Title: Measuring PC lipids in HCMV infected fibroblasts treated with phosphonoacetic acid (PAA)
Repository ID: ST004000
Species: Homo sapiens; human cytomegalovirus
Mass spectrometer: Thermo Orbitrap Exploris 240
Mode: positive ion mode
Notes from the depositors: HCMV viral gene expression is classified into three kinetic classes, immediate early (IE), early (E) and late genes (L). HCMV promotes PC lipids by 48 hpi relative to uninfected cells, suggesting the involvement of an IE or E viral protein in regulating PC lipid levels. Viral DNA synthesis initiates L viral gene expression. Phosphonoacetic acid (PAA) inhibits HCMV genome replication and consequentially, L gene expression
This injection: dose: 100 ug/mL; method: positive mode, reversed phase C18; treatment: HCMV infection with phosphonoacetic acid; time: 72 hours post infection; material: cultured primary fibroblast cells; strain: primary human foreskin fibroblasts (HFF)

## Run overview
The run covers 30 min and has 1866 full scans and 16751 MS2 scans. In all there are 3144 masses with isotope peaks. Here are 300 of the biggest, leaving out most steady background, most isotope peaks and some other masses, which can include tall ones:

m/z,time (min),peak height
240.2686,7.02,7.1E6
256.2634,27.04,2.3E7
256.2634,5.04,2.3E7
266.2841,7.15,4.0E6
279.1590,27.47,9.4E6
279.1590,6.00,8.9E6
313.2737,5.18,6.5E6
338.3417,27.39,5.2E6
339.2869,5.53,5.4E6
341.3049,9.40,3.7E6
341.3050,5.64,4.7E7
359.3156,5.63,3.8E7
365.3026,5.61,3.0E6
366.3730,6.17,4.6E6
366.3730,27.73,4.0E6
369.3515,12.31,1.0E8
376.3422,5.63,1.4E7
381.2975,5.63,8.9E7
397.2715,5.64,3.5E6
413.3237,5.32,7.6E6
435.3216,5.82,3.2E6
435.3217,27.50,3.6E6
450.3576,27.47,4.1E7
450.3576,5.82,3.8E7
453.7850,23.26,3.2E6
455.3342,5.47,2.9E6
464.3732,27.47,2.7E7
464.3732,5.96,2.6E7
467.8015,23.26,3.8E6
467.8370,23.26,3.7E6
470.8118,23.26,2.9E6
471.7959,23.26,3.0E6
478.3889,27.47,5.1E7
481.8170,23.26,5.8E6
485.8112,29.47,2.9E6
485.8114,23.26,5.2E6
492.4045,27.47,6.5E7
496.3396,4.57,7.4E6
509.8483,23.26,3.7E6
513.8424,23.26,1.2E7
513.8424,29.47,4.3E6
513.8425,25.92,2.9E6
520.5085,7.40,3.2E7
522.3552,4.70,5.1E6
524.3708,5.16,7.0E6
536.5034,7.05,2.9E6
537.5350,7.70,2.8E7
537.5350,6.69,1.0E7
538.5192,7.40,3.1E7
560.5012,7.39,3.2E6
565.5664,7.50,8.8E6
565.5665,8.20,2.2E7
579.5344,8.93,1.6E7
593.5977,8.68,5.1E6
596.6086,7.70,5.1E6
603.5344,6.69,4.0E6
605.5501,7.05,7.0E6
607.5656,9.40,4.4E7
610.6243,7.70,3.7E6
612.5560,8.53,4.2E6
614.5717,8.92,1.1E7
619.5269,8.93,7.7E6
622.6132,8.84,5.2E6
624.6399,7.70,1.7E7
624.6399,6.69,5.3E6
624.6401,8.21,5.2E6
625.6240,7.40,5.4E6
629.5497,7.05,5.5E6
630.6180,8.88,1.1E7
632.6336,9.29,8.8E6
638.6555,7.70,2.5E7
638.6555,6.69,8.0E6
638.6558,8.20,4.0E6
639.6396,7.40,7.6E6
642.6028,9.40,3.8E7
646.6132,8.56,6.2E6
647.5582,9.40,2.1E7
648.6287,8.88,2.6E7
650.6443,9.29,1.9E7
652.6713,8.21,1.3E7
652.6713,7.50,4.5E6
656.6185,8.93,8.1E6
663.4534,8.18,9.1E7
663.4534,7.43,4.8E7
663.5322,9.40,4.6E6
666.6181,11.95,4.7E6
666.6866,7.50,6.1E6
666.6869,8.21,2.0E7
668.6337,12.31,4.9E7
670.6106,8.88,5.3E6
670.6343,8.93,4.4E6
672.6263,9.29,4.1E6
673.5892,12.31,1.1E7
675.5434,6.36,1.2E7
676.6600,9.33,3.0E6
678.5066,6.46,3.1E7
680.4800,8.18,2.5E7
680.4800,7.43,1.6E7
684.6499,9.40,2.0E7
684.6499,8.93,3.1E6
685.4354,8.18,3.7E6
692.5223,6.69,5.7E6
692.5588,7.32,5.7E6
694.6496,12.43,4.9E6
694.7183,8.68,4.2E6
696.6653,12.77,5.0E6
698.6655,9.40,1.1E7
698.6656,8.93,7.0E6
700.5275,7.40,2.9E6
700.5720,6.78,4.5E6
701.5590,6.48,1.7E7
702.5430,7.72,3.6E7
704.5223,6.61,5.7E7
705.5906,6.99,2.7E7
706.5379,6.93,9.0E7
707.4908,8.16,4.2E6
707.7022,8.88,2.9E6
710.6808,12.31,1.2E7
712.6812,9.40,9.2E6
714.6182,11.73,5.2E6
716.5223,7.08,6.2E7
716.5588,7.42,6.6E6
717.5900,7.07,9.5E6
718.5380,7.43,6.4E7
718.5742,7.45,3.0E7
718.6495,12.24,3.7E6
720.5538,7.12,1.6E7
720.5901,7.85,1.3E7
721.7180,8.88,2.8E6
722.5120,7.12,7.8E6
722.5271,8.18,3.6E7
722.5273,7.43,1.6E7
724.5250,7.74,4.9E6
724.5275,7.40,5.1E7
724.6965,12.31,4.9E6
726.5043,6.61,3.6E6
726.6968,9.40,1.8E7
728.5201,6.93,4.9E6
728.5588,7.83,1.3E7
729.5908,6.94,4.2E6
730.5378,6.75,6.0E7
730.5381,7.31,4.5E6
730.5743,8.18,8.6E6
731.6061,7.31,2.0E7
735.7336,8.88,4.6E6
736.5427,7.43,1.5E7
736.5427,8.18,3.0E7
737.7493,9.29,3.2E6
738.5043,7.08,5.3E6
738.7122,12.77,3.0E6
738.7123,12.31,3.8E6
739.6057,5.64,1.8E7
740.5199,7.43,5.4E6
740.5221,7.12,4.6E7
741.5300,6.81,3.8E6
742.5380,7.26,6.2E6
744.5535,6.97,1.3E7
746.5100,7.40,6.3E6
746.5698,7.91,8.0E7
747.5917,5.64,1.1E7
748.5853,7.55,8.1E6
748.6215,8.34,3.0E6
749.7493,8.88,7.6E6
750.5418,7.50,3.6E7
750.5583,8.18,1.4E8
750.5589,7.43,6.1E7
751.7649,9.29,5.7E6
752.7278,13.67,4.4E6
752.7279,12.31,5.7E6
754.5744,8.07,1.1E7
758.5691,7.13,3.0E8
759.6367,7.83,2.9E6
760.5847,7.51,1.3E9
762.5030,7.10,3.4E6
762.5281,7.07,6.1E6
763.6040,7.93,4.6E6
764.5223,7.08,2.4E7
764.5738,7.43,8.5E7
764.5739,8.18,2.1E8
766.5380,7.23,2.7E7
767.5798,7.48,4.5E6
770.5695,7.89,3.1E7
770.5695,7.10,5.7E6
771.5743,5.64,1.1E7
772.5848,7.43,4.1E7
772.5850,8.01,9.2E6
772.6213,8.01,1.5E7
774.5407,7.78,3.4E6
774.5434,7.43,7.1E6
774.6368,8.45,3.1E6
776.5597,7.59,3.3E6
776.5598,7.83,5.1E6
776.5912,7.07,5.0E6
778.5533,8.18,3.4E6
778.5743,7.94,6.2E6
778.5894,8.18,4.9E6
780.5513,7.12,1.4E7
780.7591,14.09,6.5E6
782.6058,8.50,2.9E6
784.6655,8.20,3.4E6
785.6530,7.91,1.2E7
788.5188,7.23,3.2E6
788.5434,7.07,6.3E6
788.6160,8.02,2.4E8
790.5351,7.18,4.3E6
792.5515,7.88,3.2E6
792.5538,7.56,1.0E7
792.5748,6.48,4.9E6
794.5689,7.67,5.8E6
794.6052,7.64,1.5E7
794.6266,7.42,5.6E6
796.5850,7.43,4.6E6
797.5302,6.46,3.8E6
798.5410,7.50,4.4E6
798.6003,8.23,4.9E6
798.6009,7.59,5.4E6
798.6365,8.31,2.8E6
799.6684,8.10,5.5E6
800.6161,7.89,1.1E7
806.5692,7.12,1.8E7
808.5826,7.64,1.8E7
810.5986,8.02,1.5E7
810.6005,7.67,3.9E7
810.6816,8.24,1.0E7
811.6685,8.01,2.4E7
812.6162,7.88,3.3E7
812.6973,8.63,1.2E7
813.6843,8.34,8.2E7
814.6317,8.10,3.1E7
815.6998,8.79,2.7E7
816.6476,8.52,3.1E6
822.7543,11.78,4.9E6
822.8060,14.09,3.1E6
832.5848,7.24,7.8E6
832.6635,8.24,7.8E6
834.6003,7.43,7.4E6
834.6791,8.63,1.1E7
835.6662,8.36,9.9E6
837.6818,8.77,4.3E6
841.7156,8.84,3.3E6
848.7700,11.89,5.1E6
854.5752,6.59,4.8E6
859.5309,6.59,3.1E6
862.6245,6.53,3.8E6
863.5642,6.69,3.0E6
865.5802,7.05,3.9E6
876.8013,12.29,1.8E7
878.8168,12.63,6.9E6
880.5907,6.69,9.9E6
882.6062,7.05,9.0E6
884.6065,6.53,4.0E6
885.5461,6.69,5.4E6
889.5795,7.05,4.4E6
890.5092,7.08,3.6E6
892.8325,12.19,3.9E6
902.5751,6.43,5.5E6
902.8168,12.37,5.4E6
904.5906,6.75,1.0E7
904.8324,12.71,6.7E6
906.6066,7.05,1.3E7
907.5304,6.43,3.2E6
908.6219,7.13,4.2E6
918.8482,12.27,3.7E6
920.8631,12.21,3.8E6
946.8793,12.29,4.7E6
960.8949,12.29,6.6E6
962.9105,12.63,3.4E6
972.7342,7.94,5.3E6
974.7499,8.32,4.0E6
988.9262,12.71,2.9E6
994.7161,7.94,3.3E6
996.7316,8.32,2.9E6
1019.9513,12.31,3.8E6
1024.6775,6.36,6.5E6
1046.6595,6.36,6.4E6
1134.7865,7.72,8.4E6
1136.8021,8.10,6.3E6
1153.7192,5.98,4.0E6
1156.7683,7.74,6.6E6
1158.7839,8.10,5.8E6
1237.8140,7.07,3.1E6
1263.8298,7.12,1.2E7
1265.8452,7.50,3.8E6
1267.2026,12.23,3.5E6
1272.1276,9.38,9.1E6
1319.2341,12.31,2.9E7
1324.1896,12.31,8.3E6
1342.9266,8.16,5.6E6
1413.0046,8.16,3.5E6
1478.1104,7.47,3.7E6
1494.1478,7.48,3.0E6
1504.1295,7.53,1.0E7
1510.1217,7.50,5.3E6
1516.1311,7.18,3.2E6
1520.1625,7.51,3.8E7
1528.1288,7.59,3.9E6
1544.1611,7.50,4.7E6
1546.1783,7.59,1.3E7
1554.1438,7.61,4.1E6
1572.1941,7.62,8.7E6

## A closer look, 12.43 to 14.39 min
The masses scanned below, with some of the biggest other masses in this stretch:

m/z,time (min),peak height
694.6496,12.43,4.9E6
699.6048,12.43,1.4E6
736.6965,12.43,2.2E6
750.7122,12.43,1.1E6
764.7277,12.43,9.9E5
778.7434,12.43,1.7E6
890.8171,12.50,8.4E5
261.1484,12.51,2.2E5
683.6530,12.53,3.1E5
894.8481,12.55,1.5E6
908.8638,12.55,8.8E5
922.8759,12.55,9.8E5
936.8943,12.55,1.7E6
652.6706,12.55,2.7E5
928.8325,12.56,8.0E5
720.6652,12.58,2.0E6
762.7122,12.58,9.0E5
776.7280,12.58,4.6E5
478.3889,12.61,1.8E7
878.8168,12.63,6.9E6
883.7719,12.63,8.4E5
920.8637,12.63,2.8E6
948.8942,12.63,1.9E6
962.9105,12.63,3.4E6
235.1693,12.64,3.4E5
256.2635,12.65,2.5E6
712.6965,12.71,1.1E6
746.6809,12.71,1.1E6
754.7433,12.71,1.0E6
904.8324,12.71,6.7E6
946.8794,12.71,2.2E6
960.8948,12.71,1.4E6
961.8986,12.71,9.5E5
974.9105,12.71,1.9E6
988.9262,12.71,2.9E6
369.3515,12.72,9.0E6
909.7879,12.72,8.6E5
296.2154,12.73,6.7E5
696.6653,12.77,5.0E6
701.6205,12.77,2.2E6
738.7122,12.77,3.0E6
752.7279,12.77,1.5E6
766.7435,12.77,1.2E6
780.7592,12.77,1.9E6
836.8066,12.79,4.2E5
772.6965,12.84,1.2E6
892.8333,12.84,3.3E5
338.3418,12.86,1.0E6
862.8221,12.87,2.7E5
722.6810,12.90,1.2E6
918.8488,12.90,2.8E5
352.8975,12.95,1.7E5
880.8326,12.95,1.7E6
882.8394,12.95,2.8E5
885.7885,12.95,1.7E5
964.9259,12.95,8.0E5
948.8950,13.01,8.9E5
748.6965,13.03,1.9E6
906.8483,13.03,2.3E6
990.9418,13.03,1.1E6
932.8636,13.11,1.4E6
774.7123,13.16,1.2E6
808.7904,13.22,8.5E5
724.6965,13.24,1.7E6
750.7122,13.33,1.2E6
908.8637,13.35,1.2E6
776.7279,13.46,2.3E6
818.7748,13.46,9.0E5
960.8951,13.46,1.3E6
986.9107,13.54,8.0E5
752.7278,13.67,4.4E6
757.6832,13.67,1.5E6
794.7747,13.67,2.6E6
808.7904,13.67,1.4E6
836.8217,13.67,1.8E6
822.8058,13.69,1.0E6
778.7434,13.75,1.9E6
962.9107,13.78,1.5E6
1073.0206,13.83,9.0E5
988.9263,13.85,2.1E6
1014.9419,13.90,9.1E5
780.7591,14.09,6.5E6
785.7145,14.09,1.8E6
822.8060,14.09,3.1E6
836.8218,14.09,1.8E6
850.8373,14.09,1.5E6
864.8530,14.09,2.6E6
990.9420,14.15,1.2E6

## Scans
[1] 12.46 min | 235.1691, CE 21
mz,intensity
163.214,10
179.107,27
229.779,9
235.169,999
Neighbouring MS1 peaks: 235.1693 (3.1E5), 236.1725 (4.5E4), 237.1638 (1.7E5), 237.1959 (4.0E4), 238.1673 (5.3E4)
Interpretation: Composition C15H23O2+; not identified further. Confidence 0.91.
Peak assignments: 179.107: C11H15O2+ | 235.169: C15H23O2+ precursor

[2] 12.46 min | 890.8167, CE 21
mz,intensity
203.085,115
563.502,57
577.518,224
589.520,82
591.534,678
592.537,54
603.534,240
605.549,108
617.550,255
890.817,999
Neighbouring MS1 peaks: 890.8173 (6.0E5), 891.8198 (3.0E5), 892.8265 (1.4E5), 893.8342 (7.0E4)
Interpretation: Level 3: TG 53:2 | C56H104O6 | [M+NH4]+.
Peak assignments: 203.085: C16H11+ | 563.502: C36H67O4+ | 577.518: C37H69O4+ | 589.520: C38H69O4+ | 591.534: C38H71O4+ | 603.534: C39H71O4+ | 605.549: C39H73O4+ | 617.550: C40H73O4+ | 890.817: C56H108NO6+ precursor

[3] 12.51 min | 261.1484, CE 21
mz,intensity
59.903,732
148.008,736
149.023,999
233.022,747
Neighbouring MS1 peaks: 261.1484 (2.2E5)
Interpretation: Tentative composition C16H21O3+.

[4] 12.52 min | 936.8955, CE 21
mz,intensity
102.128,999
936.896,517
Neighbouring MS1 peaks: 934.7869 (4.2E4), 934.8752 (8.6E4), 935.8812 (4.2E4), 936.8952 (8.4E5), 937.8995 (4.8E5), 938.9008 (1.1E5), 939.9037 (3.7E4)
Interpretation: Tentative composition C59H118NO6+. Confidence 0.71.

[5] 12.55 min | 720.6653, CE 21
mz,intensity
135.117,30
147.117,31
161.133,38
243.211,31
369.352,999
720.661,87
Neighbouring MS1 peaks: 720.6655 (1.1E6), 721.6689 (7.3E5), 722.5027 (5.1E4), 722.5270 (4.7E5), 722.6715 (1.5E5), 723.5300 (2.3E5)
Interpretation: [M+NH4]+ of CE 22:3, C49H82O2 (rule-based lipid annotation). Double-bond position and branching are not determined.
Peak assignments: 369.352: C27H45+ | 720.661: C49H86NO2+ precursor

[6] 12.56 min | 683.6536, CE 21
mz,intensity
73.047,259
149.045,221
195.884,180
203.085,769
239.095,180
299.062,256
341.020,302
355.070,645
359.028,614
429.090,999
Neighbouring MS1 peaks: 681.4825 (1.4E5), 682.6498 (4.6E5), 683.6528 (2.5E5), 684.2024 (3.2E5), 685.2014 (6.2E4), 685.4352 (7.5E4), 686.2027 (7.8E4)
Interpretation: Reads as siloxane background ion. This scan alone may not settle the call. Confidence 0.93. The spectrum may be mixed.

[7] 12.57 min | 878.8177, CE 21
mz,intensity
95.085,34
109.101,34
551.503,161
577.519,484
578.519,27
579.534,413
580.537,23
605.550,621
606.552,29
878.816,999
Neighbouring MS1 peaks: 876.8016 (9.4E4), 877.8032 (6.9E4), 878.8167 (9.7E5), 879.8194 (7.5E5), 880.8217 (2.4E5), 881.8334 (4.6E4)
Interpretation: Level 3: TG 52:1 | C55H104O6 | [M+NH4]+.
Peak assignments: 95.085: C7H11+ | 109.101: C8H13+ | 551.503: C35H67O4+ | 577.519: C37H69O4+ | 579.534: C37H71O4+ | 605.550: C39H73O4+ | 878.816: C55H108NO6+ precursor

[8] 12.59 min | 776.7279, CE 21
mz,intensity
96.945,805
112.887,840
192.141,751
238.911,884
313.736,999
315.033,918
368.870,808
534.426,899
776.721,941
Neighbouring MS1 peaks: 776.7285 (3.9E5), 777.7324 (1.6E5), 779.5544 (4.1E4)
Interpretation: Tentative composition C51H95NNaO2+. Another ion of the same compound would help confirm this. Some main peaks are unassigned, so the spectrum may be mixed.

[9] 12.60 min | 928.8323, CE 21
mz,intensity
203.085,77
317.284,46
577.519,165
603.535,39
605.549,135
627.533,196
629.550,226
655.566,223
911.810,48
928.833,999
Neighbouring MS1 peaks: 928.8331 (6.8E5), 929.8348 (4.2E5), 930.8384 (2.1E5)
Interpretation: Level 3: TG 56:4 | C59H106O6 | [M+NH4]+.
Peak assignments: 203.085: C16H11+ | 317.284: C22H37O+ | 577.519: C37H69O4+ | 603.535: C39H71O4+ | 605.549: C39H73O4+ | 627.533: C41H71O4+ | 629.550: C41H73O4+ | 655.566: C43H75O4+ | 928.833: C59H110NO6+ precursor

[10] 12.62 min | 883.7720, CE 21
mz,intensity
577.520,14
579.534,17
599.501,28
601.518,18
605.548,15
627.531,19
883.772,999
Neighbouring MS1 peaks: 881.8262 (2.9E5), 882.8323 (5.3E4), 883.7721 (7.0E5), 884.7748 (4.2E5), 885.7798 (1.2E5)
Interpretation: Comes out with scan 7, and together they fit one molecule, C55H104O6, as [M+NH4]+ there and [M+Na]+ here. The ion is then C55H104NaO6+.
Peak assignments: 577.520: C37H69O4+ | 599.501: C37H68NaO4+ | 627.531: C39H72NaO4+ | 883.772: C55H104NaO6+ precursor

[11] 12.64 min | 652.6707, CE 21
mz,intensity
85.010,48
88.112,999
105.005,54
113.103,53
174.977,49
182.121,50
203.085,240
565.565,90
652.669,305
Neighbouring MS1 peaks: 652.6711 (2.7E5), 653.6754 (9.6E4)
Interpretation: Tentative formulas, best first: C41H86N3O2+, score 0.17.

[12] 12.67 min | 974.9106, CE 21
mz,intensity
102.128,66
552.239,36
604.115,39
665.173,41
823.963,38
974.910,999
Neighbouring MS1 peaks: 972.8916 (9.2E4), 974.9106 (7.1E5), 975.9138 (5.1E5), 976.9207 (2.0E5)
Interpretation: Tentative composition C62H120NO6+. This scan alone may not settle the call.

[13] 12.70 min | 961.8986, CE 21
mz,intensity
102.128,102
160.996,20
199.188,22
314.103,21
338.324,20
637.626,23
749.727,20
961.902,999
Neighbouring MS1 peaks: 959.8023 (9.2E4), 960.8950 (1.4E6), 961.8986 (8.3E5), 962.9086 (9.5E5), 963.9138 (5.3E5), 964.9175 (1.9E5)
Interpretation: Tentative composition C61H118NO6+. What was isolated is the M+1 isotope of that ion. Confidence 0.80.

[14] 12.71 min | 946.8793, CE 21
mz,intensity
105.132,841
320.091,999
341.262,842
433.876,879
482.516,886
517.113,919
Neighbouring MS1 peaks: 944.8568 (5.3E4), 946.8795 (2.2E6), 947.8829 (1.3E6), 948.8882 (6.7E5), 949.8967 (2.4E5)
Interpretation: Tentative composition C60H116NO6+. Some main peaks are unassigned, so the spectrum may be mixed.

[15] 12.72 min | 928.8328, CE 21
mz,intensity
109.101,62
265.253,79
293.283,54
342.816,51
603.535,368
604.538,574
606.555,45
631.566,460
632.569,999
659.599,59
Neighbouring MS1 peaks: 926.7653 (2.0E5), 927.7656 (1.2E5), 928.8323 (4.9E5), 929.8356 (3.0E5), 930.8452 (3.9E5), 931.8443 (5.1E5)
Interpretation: Composition C59H110NO6+; not identified further.

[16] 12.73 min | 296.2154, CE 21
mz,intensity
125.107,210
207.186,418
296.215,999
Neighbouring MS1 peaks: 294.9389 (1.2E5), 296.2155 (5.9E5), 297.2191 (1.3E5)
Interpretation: Tentative formulas, best first: C16H30N3S+, score 0.84. If right, neutral C16H29N3S, [M+H]+. Assuming C16H30N3S+: fragments: 207.186 C13H23N2+, 125.107 C7H13N2+.

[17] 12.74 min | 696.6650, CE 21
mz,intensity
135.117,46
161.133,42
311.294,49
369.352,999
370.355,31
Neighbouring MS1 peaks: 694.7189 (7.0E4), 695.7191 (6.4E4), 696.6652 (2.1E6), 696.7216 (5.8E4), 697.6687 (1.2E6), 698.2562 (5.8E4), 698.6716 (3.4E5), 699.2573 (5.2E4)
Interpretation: Level 3: CE 20:1 | C47H82O2 | [M+NH4]+.
Peak assignments: 135.117: C10H15+ | 161.133: C12H17+ | 311.294: C20H39O2+ | 369.352: C27H45+

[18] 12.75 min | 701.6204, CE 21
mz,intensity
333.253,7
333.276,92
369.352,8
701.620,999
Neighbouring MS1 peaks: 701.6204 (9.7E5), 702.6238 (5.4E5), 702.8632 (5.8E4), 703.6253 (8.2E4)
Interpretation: Appears at about the same time as scan 17, and together they fit one molecule, C47H82O2, as [M+NH4]+ there and [M+Na]+ here. A weak lead: CE 20:1, C47H82O2, [M+Na]+. Another ion of the same compound would help confirm this. Confidence 0.90.
Peak assignments: 333.276: C20H38NaO2+ | 369.352: C27H45+ | 701.620: C47H82NaO2+ precursor

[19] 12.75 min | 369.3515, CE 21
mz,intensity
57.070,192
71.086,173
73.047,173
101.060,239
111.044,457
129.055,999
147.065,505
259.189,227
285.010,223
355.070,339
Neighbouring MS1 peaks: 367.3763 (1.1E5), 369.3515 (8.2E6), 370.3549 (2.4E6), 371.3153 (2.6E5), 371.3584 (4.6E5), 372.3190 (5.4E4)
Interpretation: Tentative composition C27H45+. Possibly formed in the source. Some main peaks are unassigned, so the spectrum may be mixed.

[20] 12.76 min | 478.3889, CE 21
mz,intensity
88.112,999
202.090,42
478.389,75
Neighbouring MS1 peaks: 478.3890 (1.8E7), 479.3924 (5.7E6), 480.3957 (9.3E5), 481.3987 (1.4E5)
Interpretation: Tentative composition C29H52NO4+. Confidence 0.71. Class: Steroids and steroid derivatives.
Peak assignments: 88.112: C5H14N+ | 478.389: C29H52NO4+ precursor

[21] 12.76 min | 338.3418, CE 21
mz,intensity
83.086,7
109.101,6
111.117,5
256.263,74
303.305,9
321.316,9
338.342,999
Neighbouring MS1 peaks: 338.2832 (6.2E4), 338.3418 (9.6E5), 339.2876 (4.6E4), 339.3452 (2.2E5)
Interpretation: C22H44NO+; most likely C22H43NO as [M+H]+. No structure assigned. Confidence 0.75.
Structure candidates for C22H43NO [M+H]+, most likely first: N-cyclohexylhexadecanamide, CCCCCCCCCCCCCCCC(=O)NC1CCCCC1: 0.11 | not listed: 0.89
Peak assignments: 83.086: C6H11+ | 109.101: C8H13+ | 111.117: C8H15+ | 256.263: C16H34NO+ | 303.305: C22H39+ | 321.316: C22H41O+ | 338.342: C22H44NO+ precursor

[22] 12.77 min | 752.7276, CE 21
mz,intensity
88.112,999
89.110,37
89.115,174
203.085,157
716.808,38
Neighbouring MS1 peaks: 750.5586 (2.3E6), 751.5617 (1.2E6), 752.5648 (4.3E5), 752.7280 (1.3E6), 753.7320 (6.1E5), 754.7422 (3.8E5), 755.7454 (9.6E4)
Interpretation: Composition C51H94NO2+; not identified further. Confidence 0.97. Class: Steroids and steroid derivatives.

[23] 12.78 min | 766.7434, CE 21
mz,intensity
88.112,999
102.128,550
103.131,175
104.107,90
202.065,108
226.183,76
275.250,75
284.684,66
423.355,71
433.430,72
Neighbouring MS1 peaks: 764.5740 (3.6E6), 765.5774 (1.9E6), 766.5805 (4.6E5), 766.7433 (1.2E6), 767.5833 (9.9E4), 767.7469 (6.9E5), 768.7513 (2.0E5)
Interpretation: Tentative composition C52H96NO2+. Confidence 0.67.

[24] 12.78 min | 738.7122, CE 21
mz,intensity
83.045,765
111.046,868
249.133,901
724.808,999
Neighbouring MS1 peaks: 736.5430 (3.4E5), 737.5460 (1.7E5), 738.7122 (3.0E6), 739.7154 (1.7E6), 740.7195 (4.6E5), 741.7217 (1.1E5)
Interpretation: Tentative composition C50H92NO2+. This scan alone may not settle the call. Some main peaks are unassigned, so the spectrum may be mixed.

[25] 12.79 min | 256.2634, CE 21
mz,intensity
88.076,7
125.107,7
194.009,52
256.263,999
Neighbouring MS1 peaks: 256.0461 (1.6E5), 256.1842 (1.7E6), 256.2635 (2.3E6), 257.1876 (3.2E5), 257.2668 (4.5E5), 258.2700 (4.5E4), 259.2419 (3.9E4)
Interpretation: Composition C16H34NO+; not identified further. Possibly formed in the source.

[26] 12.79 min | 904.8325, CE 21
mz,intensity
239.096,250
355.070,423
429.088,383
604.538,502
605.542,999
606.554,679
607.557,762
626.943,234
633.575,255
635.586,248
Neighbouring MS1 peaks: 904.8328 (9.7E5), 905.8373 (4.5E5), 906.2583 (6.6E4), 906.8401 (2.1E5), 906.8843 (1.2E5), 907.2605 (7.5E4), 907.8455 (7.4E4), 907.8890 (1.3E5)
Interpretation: Composition C57H110NO6+; not identified further.

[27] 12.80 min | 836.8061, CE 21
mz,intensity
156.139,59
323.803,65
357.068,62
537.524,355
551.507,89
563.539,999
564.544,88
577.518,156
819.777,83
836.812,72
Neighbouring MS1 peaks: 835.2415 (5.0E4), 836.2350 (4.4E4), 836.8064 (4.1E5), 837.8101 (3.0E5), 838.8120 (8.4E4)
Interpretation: Tentative composition C53H106NO5+.
Peak assignments: 156.139: C9H18NO+ | 537.524: C35H69O3+ | 563.539: C37H71O3+ | 836.812: C53H106NO5+ precursor

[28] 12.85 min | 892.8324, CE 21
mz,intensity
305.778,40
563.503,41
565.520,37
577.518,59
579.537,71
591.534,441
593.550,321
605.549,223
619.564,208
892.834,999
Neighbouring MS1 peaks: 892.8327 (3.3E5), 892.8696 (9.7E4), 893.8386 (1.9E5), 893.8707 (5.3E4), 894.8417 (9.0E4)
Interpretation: Level 3: TG 53:1 | C56H106O6 | [M+NH4]+. Only the total of carbons and double bonds is known.
Peak assignments: 563.503: C36H67O4+ | 565.520: C36H69O4+ | 577.518: C37H69O4+ | 591.534: C38H71O4+ | 593.550: C38H73O4+ | 605.549: C39H73O4+ | 892.834: C56H110NO6+ precursor

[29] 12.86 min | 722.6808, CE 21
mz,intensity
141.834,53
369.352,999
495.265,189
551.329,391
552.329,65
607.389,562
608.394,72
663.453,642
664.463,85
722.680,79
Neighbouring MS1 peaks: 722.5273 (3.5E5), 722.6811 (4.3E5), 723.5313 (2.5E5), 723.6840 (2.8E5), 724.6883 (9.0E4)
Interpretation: Fragments are those of a cholesteryl ester. Mass fits CE 22:2, C49H84O2, as [M+NH4]+. Double-bond position and branching are not determined.
Peak assignments: 369.352: C27H45+ | 722.680: C49H88NO2+ precursor

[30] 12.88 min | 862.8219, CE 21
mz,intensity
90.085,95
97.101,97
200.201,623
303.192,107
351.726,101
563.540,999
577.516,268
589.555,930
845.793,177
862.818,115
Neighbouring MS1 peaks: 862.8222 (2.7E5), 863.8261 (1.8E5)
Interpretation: Composition C55H108NO5+; not identified further. Confidence 1.00. Class: Glycerolipids.
Peak assignments: 97.101: C7H13+ | 200.201: C12H26NO+ | 563.540: C37H71O3+ | 589.555: C39H73O3+ | 845.793: C55H105O5+ | 862.818: C55H108NO5+ precursor

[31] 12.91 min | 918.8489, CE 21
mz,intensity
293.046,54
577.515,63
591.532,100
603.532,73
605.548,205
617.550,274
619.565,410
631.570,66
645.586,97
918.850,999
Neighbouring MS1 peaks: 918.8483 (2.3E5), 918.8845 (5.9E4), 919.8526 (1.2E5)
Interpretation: Level 3: TG 55:2 | C58H108O6 | [M+NH4]+. Sum composition; the individual chains are not resolved.
Peak assignments: 617.550: C40H73O4+ | 619.565: C40H75O4+ | 918.850: C58H112NO6+ precursor

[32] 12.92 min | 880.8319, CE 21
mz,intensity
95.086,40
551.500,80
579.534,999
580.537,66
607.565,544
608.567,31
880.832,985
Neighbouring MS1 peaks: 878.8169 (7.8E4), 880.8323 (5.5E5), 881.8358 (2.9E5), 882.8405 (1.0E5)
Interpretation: triacylglycerol; TG 52:0; C55H106O6; [M+NH4]+.
Peak assignments: 579.534: C37H71O4+ | 607.565: C39H75O4+ | 880.832: C55H110NO6+ precursor

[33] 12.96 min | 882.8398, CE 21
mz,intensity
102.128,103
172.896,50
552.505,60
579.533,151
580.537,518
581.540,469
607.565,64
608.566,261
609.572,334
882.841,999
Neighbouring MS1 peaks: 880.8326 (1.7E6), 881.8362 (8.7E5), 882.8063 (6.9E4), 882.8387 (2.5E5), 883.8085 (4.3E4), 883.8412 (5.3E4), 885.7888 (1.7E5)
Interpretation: Tentative composition C55H110NO6+. What was isolated is the M+2 isotope of that ion.

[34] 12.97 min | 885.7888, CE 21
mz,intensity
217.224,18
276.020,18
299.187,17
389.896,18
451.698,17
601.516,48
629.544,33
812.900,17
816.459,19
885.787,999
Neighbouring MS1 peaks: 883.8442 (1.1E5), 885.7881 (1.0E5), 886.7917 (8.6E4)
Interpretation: Elutes with scan 32, and the two masses fit one molecule, C55H106O6, as [M+NH4]+ there and [M+Na]+ here. The ion is then C55H106NaO6+.

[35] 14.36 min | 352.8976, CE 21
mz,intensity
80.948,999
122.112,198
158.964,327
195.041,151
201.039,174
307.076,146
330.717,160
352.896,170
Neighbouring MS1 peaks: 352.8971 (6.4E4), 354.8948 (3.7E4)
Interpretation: Probably not a sample metabolite as such: salt cluster ion, C4O4ClF6Na4+. This scan alone may not settle the call. Confidence 0.94.

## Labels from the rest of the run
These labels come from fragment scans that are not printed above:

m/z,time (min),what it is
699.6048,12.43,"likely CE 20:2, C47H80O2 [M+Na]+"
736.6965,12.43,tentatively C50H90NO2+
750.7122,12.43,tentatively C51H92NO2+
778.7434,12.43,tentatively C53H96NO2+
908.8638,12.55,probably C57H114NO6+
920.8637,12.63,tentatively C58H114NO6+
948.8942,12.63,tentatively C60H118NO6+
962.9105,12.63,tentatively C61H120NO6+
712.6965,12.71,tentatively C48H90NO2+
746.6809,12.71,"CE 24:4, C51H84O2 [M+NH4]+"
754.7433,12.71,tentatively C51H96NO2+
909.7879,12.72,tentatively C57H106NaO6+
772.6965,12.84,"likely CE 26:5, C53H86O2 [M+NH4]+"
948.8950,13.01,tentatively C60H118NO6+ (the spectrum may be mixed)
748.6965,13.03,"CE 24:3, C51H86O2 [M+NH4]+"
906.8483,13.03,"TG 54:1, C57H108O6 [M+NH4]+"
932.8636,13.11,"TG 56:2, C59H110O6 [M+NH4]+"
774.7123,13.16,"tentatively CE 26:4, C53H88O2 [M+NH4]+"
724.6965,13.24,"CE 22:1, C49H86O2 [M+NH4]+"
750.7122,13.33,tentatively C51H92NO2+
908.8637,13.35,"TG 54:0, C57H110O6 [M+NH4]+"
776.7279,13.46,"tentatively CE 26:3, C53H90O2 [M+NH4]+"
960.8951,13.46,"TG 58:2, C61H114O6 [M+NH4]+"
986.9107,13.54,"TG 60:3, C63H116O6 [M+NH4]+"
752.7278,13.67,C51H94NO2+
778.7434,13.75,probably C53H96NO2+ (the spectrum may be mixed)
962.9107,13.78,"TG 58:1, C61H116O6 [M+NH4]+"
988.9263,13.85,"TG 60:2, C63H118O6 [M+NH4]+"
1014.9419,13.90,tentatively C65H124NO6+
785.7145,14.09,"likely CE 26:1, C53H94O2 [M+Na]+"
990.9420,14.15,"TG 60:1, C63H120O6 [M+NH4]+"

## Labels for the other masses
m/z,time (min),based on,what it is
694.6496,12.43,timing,probably [M+NH4]+ of the molecule that gives 699.6048 (likely CE 20:2)
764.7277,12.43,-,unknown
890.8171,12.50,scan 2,"TG 53:2, C56H104O6 [M+NH4]+"
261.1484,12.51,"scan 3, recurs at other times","tentatively C16H21O3+ (perhaps background, or a peak's tail)"
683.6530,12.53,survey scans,probably an isotope peak of 682.6494
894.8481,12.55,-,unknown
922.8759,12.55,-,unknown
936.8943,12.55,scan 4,tentatively C59H118NO6+
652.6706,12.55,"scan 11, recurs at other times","unknown (perhaps background, or a peak's tail)"
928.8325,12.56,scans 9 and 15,"TG 56:4, C59H106O6 [M+NH4]+"
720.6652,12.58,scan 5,"CE 22:3, C49H82O2 [M+NH4]+"
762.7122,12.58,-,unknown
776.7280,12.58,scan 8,tentatively C51H95NNaO2+ (the spectrum may be mixed)
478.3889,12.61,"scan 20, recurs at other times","tentatively C29H52NO4+ (perhaps background, or a peak's tail)"
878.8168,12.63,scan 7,"TG 52:1, C55H104O6 [M+NH4]+"
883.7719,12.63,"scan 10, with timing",probably [M+Na]+ of the molecule that gives 878.8168 (TG 52:1)
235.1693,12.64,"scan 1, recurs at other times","C15H23O2+ (perhaps background, or a peak's tail)"
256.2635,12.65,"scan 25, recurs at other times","probably C16H34NO+ (perhaps background, or a peak's tail)"
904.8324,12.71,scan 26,probably C57H110NO6+
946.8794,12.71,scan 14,tentatively C60H116NO6+ (the spectrum may be mixed)
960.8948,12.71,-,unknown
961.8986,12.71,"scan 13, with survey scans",probably an isotope peak of 960.8948
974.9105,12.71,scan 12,tentatively C62H120NO6+
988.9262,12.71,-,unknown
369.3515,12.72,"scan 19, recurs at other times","tentatively C27H45+ (the spectrum may be mixed) (perhaps background, or a peak's tail)"
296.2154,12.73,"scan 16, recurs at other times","unknown (perhaps background, or a peak's tail)"
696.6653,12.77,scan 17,"CE 20:1, C47H82O2 [M+NH4]+"
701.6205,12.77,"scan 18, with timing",probably [M+Na]+ of the molecule that gives 696.6653 (CE 20:1)
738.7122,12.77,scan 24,tentatively C50H92NO2+ (the spectrum may be mixed)
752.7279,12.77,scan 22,C51H94NO2+
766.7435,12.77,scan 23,tentatively C52H96NO2+
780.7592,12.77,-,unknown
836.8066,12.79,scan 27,tentatively C53H106NO5+
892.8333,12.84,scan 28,"TG 53:1, C56H106O6 [M+NH4]+"
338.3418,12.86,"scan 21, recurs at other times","probably C22H43NO [M+H]+ (perhaps background, or a peak's tail)"
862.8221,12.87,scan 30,C55H108NO5+
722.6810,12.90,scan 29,"CE 22:2, C49H84O2 [M+NH4]+"
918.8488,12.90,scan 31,"TG 55:2, C58H108O6 [M+NH4]+"
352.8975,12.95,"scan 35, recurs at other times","probably a salt cluster ion (perhaps background, or a peak's tail)"
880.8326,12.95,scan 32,"TG 52:0, C55H106O6 [M+NH4]+"
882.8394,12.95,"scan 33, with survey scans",probably an isotope peak of 880.8326
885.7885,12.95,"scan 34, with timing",probably [M+Na]+ of the molecule that gives 880.8326 (TG 52:0)
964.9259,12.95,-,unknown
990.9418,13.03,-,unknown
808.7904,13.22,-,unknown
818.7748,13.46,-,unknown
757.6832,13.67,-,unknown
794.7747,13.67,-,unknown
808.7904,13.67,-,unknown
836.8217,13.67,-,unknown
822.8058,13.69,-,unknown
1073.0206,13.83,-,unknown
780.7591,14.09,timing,probably [M+NH4]+ of the molecule that gives 785.7145 (likely CE 26:1)
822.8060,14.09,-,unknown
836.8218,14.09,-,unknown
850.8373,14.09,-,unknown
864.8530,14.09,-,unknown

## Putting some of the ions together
- At 12.43 min, 2 masses probably come from one molecule, likely CE 20:2 (C47H80O2): 699.6048 [M+Na]+ and 694.6496 [M+NH4]+.
- At 12.63 min, 2 masses probably come from one molecule, TG 52:1 (C55H104O6): 878.8168 [M+NH4]+ and 883.7719 [M+Na]+.
- At 12.77 min, 2 masses probably come from one molecule, CE 20:1 (C47H82O2): 696.6653 [M+NH4]+ and 701.6205 [M+Na]+.
- At 12.95 min, 2 masses probably come from one molecule, TG 52:0 (C55H106O6): 880.8326 [M+NH4]+ and 885.7885 [M+Na]+.
- At 14.09 min, 2 masses probably come from one molecule, likely CE 26:1 (C53H94O2): 785.7145 [M+Na]+ and 780.7591 [M+NH4]+.